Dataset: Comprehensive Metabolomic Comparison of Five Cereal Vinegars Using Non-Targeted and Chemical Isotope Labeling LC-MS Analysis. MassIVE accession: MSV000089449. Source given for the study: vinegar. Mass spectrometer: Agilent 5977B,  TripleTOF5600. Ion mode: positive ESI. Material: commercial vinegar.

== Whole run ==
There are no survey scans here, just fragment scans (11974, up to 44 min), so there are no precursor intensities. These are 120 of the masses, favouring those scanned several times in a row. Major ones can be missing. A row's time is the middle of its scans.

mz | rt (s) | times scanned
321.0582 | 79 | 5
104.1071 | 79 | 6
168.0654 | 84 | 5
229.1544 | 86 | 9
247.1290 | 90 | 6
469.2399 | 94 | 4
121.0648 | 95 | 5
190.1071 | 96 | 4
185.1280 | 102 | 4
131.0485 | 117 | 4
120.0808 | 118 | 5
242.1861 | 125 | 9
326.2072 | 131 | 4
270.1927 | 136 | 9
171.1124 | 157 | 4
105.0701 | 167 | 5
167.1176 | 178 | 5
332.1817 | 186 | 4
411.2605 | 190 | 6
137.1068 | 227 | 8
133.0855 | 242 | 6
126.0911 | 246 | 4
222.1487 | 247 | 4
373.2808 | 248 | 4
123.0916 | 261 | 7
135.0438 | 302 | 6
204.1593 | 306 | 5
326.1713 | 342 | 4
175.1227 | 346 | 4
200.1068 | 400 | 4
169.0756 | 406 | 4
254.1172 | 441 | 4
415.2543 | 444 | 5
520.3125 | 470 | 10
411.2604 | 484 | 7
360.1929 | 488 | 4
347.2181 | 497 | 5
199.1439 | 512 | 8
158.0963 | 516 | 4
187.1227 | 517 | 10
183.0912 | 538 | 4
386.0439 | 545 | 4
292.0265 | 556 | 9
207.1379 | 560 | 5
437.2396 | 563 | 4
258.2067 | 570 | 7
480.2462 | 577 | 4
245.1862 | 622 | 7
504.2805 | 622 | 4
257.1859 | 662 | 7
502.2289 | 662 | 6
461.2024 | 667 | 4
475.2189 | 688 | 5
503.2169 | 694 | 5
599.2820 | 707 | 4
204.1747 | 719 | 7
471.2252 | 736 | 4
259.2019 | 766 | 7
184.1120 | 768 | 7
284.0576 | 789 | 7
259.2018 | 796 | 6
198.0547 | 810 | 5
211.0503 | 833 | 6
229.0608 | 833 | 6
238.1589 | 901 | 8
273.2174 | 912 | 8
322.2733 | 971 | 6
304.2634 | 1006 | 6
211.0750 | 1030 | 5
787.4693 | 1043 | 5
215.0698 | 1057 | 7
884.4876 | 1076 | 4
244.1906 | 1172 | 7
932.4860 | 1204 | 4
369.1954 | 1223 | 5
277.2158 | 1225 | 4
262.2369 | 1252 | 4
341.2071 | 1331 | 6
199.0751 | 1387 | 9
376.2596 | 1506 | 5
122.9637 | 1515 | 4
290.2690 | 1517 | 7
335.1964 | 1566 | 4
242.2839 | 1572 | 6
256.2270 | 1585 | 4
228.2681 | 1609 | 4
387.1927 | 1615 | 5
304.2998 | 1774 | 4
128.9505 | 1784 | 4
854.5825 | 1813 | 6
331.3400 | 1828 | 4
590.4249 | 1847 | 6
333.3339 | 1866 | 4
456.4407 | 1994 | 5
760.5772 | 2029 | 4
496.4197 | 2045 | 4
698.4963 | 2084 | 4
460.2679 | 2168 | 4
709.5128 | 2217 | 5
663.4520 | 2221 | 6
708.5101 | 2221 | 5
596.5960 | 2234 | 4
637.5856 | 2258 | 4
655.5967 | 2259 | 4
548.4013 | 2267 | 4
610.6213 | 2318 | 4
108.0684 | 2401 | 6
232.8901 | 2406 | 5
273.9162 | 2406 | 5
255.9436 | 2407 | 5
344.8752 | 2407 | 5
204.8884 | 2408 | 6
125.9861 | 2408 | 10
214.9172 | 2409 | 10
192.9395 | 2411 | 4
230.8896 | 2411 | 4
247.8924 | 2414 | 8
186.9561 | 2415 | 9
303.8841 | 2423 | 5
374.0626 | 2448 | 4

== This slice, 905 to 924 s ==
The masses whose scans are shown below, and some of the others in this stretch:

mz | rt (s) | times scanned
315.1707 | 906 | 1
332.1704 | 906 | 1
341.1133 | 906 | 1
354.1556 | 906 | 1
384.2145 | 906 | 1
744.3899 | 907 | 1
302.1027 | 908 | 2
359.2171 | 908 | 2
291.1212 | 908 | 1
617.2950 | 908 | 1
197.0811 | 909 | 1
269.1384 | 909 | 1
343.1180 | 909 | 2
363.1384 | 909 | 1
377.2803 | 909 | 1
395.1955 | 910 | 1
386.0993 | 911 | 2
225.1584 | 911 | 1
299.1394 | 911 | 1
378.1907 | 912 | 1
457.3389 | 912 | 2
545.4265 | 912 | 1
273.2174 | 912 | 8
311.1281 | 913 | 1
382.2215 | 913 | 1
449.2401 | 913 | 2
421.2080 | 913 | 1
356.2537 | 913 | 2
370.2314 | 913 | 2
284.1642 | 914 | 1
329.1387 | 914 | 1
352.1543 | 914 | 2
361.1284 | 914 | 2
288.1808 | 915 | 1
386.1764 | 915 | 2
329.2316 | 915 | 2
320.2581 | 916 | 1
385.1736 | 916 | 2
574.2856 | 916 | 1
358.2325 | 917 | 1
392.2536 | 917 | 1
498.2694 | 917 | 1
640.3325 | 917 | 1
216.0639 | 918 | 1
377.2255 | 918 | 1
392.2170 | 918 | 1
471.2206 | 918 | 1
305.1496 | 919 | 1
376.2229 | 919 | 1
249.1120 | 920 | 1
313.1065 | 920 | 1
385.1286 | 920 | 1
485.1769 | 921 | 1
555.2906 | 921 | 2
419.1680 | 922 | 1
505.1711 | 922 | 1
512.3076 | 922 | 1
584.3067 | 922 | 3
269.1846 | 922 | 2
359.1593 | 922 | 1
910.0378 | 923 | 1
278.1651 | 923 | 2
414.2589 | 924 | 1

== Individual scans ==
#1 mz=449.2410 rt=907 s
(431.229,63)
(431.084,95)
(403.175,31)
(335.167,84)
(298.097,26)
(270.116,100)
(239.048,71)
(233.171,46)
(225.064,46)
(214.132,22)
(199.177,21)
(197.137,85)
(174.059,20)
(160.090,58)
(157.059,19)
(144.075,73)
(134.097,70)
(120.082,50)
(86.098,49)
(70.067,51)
Small ions: 134.097 C9H12N+, 120.082 C8H10N+, 86.098 C5H12N+.

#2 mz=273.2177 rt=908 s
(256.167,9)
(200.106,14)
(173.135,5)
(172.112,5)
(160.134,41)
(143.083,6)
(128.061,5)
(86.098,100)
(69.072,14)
Small ions: 160.134 C8H18NO2+, 86.098 C5H12N+. Ranked ion formulas (unconfirmed): C14H29N2O3+, score 0.30.

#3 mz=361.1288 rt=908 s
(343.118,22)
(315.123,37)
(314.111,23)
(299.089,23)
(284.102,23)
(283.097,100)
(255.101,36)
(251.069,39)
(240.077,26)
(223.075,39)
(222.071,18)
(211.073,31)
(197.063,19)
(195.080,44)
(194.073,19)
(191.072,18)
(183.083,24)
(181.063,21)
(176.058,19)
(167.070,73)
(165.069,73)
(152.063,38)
[M+H]+ of C19H20O7; a weak lead is COc1cc(C2Oc3c(OC)cc(C=O)cc3C2CO)cc(OC)c1O or something close to it.
Fragment ions: m/z 343.118 C19H19O6+ (H2O lost); m/z 315.123 C18H19O5+ (CH2O2 lost); m/z 283.097 C17H15O4+ (C2H6O3 lost); m/z 255.101 C16H15O3+; m/z 251.069 C16H11O3+; m/z 240.077 C15H12O3+•; m/z 223.075 C15H11O2+; m/z 195.080 C14H11O+; m/z 194.073 C14H10O+•; m/z 191.072 C11H11O3+; m/z 167.070 C9H11O3+; m/z 165.069 C13H9+; m/z 152.063 C12H8+•
Structure candidates for C19H20O7 [M+H]+, most likely first: COc1cc(C2Oc3c(OC)cc(C=O)cc3C2CO)cc(OC)c1O, p=0.11; something else, p=0.89

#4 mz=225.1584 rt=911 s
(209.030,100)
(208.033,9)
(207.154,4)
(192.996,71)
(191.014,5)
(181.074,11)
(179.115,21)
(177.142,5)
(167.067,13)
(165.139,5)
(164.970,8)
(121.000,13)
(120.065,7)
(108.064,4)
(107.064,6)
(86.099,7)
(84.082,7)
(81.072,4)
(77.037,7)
No annotation.

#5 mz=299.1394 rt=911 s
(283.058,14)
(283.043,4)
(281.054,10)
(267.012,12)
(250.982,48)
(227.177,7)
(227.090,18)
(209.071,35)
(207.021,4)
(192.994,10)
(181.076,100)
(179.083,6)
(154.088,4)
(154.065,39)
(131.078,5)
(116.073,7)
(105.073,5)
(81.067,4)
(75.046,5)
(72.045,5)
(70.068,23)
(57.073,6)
Ion formula probably C17H19N2O3+.
Fragment ions: m/z 209.071 C13H9N2O+ (C4H10O2 lost); m/z 181.076 C12H9N2+; m/z 179.083 C9H11N2O2+; m/z 154.065 C11H8N+; m/z 72.045 C3H6NO+

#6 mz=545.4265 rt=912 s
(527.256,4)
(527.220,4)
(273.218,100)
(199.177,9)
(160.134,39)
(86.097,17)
Composition C28H57N4O6+; not identified further. Likely class: Carboxylic acids and derivatives.
Fragment ions: m/z 273.218 C14H29N2O3+; m/z 160.134 C8H18NO2+; m/z 86.097 C5H12N+

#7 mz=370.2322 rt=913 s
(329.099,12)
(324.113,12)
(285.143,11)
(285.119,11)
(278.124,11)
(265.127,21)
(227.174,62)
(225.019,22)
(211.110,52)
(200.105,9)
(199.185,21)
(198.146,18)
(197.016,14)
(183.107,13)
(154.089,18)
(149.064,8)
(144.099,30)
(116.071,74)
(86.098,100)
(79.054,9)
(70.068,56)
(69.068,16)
Ion formula probably C18H32N3O5+.

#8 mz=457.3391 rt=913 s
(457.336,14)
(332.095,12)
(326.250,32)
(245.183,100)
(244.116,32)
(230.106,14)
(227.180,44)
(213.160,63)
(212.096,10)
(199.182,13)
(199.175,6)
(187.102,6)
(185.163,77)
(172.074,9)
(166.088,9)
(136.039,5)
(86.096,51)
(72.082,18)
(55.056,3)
Ion C23H45N4O5+, likely [M+H]+ of C23H44N4O5; structure open.
Fragment ions: m/z 457.336 precursor; m/z 326.250 C22H32NO+; m/z 244.116 C9H16N4O4+•; m/z 230.106 C13H14N2O2+•; m/z 227.180 C17H23+; m/z 213.160 C11H21N2O2+; m/z 136.039 C7H6NO2+; m/z 86.096 C5H12N+; m/z 72.082 C4H10N+

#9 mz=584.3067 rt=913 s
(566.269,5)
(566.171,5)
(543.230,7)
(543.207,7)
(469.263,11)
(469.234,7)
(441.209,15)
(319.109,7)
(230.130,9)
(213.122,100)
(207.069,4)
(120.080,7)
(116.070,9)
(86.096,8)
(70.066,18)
Small ions: 116.070 C5H10NO2+, 86.096 C5H12N+, 70.066 C4H8N+.

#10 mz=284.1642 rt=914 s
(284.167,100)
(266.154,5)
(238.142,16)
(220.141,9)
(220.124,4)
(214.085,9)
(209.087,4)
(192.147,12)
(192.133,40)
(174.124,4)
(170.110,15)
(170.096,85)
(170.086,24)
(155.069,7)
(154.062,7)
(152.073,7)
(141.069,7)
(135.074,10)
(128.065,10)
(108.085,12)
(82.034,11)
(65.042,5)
Ion C18H22NO2+, likely [M+H]+ of C18H21NO2; structure open.

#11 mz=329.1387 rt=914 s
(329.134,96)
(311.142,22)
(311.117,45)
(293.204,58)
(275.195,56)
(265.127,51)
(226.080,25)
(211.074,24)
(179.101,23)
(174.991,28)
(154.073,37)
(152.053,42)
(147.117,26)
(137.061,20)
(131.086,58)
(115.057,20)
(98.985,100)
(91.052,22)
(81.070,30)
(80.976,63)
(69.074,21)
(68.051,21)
Small ions: 147.117 C11H15+, 131.086 C10H11+, 81.070 C6H9+.

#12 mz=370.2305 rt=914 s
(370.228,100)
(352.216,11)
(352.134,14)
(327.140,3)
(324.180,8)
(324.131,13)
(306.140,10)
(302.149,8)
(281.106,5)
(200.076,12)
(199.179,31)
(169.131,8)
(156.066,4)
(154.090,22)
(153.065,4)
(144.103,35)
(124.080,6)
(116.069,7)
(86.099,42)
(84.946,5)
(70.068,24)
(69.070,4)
Small ions: 144.103 C7H14NO2+, 69.070 C5H9+.

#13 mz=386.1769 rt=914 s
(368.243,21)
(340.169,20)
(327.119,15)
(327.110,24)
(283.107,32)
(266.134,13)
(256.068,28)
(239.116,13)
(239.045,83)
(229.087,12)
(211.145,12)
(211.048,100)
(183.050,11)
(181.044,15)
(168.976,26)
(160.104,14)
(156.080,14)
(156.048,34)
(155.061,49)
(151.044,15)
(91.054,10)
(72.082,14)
Small ions: 91.054 C7H7+, 72.082 C4H10N+.

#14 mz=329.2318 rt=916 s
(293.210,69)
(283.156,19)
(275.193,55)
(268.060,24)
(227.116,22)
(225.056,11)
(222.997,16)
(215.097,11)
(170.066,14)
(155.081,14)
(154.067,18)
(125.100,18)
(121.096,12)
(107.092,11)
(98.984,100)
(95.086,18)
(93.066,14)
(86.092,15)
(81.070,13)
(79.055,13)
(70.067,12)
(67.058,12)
Small ions: 121.096 C4H13N2O2+, 95.086 C7H11+, 81.070 C6H9+, 79.055 C6H7+.

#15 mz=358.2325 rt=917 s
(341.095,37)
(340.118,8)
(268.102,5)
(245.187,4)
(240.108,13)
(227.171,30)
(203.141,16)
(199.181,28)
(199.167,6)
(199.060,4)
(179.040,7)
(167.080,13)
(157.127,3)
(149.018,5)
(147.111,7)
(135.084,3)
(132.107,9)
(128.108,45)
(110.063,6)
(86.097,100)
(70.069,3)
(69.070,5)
Ion formula probably C17H32N3O5+.
Fragment ions: m/z 245.187 C12H25N2O3+; m/z 199.181 C11H23N2O+; m/z 128.108 C7H14NO+; m/z 86.097 C5H12N+; m/z 69.070 C5H9+

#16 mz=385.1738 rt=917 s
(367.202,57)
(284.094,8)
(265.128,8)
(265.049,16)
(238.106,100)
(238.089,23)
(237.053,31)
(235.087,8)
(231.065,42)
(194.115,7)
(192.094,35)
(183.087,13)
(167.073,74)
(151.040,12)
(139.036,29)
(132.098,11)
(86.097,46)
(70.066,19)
Small ions: 86.097 C5H12N+, 70.066 C4H8N+.

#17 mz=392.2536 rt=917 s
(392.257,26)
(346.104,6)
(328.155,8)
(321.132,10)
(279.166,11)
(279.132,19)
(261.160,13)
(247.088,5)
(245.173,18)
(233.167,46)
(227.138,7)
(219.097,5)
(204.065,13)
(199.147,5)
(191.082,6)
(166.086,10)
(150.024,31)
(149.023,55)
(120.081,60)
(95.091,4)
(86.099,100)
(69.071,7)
Ion C21H34N3O4+, likely [M+H]+ of C21H33N3O4; structure open.

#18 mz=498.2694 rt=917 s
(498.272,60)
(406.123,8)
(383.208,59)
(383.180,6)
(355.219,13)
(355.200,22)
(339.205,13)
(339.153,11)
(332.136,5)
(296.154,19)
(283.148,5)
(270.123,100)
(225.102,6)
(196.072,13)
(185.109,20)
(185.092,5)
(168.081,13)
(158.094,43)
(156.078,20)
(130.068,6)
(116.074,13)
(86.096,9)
Ion C26H36N5O5+, likely [M+H]+ of C26H35N5O5; structure open. Likely class: Polypeptides.
Fragment ions: m/z 498.272 precursor; m/z 383.208 C21H27N4O3+; m/z 355.219 C25H27N2+; m/z 355.200 C16H27N4O5+; m/z 339.153 C14H21N5O5+•; m/z 332.136 C15H18N5O4+; m/z 296.154 C18H20N2O2+•; m/z 270.123 C15H16N3O2+; m/z 225.102 C14H13N2O+; m/z 196.072 C8H10N3O3+; m/z 185.109 C12H13N2+; m/z 185.092 C8H13N2O3+; m/z 168.081 C12H10N+; m/z 156.078 C6H10N3O2+; m/z 86.096 C5H12N+

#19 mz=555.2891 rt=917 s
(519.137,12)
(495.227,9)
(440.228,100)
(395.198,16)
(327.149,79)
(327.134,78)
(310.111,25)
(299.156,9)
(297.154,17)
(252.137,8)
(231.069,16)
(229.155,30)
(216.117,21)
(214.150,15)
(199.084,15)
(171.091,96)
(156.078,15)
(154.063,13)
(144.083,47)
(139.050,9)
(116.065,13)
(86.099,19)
Ion C28H39N6O6+, likely [M+H]+ of C28H38N6O6; structure open.
Fragment ions: m/z 495.227 C26H31N4O6+ (C2H8N2 lost); m/z 440.228 C23H30N5O4+; m/z 395.198 C23H27N2O4+; m/z 327.149 C19H21NO4+•; m/z 327.134 C18H19N2O4+; m/z 299.156 C21H19N2+; m/z 297.154 C8H21N6O6+; m/z 231.069 C16H9NO+•; m/z 229.155 C11H21N2O3+; m/z 156.078 C6H10N3O2+; m/z 154.063 C8H10O3+•; m/z 139.050 C6H7N2O2+

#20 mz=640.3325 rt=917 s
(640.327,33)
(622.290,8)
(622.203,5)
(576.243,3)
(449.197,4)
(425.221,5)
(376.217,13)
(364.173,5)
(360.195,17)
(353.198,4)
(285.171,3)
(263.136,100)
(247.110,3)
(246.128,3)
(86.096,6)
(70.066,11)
Small ions: 86.096 C5H12N+, 70.066 C4H8N+.

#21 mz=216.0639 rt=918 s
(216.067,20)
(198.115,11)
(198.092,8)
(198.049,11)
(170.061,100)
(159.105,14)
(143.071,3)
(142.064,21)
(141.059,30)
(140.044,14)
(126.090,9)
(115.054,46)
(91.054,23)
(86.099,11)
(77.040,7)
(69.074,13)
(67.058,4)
Ion formula probably C12H10NO3+.
Fragment ions: m/z 216.067 precursor; m/z 170.061 C11H8NO+ (CH2O2 lost); m/z 115.054 C9H7+; m/z 91.054 C7H7+
Structure candidates for C12H9NO3 [M+H]+, most likely first: 4-(1H-indol-3-yl)-2-oxobut-3-enoic acid, O=C(O)C(=O)C=Cc1c[nH]c2ccccc12 (in silico), p=0.14; something else, p=0.86

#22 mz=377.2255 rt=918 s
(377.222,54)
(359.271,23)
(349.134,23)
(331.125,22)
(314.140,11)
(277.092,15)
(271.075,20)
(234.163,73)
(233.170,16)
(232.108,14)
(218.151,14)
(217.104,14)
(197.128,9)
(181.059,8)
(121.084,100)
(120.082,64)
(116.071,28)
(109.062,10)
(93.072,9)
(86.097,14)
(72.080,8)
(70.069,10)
Ion C20H30N3O4+, likely [M+H]+ of C20H29N3O4; structure open. The selected precursor is its M+1 isotope peak.

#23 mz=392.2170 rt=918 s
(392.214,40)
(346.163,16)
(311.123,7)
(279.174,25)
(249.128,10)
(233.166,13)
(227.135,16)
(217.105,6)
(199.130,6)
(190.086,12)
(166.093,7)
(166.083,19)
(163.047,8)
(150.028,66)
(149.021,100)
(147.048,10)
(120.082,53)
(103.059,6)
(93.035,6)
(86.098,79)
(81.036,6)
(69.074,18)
Ion C20H30N3O5+, likely [M+H]+ of C20H29N3O5; structure open. Likely class: Polypeptides.
Fragment ions: m/z 392.214 precursor; m/z 346.163 C19H24NO5+ (CH6N2 lost); m/z 279.174 C18H21N3+•; m/z 249.128 C18H17O+; m/z 233.166 C14H21N2O+; m/z 190.086 C11H12NO2+; m/z 166.083 C4H12N3O4+; m/z 120.082 C8H10N+; m/z 86.098 C5H12N+
Structure candidates for C20H29N3O5 [M+H]+, most likely first: CC(=O)NC(C)C(=O)NC(CC(C)C)C(=O)NC(Cc1ccccc1)C(=O)O (in silico), p=0.16; something else, p=0.84

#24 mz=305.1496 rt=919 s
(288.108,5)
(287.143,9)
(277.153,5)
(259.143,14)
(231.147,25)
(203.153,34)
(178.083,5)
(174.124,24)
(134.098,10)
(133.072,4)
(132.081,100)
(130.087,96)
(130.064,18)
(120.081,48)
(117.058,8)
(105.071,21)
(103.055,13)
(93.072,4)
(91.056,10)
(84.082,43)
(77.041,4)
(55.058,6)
Ion C16H21N2O4+, likely [M+H]+ of C16H20N2O4; structure open. Likely class: Carboxylic acids and derivatives.
Fragment ions: m/z 132.081 C9H10N+; m/z 130.087 C6H12NO2+; m/z 130.064 C9H8N+; m/z 120.081 C8H10N+; m/z 105.071 C8H9+; m/z 103.055 C8H7+

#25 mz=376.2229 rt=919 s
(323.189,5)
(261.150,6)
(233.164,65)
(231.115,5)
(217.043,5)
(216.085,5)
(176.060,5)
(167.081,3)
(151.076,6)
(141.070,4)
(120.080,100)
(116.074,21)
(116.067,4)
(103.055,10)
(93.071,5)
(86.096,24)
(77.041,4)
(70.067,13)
Ion C20H30N3O4+, likely [M+H]+ of C20H29N3O4; structure open.
Fragment ions: m/z 261.150 C16H21O3+; m/z 233.164 C14H21N2O+; m/z 151.076 C9H11O2+; m/z 141.070 C11H9+; m/z 120.080 C8H10N+; m/z 103.055 C8H7+; m/z 93.071 C7H9+; m/z 86.096 C5H12N+
Structure candidates for C20H29N3O4 [M+H]+, most likely first: Leu-Phe-Pro, CC(C)CC(N)C(=O)NC(Cc1ccccc1)C(=O)N1CCCC1C(=O)O, p=0.37; Ile-Phe-Pro, CCC(C)C(N)C(=O)NC(Cc1ccccc1)C(=O)N1CCCC1C(=O)O, p=0.14; Phe-Leu-Pro, CC(C)CC(NC(=O)C(N)Cc1ccccc1)C(=O)N1CCCC1C(=O)O, p=0.09; Phe-Ile-Pro, CCC(C)C(NC(=O)C(N)Cc1ccccc1)C(=O)N1CCCC1C(=O)O, p=0.07; something else, p=0.33

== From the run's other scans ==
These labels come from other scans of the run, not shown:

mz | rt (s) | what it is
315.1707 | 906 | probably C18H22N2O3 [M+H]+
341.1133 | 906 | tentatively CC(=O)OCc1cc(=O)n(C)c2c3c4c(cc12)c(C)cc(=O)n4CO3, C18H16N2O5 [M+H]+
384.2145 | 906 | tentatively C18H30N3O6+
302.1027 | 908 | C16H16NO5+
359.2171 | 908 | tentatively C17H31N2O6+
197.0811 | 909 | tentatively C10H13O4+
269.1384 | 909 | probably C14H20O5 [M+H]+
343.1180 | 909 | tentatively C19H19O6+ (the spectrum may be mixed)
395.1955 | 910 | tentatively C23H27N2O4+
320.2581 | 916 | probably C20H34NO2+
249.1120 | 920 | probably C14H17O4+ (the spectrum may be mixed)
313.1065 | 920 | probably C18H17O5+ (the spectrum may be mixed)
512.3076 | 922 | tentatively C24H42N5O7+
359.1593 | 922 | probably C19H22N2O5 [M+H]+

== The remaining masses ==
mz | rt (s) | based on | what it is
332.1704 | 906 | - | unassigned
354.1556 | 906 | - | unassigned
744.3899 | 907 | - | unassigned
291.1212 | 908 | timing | probably [M+Na]+ of the molecule that gives 269.1384 (C14H20O5)
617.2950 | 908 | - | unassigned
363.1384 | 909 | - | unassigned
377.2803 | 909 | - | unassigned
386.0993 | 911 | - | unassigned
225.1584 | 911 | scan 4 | unassigned
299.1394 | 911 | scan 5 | tentatively C17H19N2O3+
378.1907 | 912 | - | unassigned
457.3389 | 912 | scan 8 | probably C23H44N4O5 [M+H]+
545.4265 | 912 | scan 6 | C28H57N4O6+
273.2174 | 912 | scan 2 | unassigned
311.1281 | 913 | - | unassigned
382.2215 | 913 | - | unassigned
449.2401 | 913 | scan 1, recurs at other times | unassigned (perhaps background, or a peak's tail)
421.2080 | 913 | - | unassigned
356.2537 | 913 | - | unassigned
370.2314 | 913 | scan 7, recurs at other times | tentatively C18H32N3O5+ (perhaps background, or a peak's tail)
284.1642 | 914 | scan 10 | probably C18H21NO2 [M+H]+
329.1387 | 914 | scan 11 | unassigned
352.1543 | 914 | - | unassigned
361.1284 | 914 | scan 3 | tentatively COc1cc(C2Oc3c(OC)cc(C=O)cc3C2CO)cc(OC)c1O or an isomer, C19H20O7 [M+H]+
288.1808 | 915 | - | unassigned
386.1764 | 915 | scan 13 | unassigned
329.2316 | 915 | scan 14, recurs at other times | unassigned (perhaps background, or a peak's tail)
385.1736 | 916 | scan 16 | unassigned
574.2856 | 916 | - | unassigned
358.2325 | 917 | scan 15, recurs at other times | tentatively C17H32N3O5+ (perhaps background, or a peak's tail)
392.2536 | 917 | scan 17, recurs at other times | probably C21H33N3O4 [M+H]+ (perhaps background, or a peak's tail)
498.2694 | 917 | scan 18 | probably C26H35N5O5 [M+H]+
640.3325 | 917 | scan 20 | unassigned
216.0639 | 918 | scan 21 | tentatively C12H10NO3+
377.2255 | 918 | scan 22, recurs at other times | perhaps an isotope peak of C20H30N3O4+ (perhaps background, or a peak's tail)
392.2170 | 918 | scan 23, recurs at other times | probably C20H29N3O5 [M+H]+ (perhaps background, or a peak's tail)
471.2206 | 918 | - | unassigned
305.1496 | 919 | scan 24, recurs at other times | probably C16H20N2O4 [M+H]+ (perhaps background, or a peak's tail)
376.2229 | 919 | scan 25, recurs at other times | probably C20H29N3O4 [M+H]+ (perhaps background, or a peak's tail)
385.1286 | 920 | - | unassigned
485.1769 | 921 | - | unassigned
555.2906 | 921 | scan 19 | probably C28H38N6O6 [M+H]+
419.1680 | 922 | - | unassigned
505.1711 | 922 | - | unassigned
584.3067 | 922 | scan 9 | unassigned
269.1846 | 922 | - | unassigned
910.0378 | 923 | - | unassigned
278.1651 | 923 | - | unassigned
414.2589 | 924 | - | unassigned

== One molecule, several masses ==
- At 909 s, 2 masses probably come from one molecule, C14H20O5: 269.1384 [M+H]+ and 291.1212 [M+Na]+.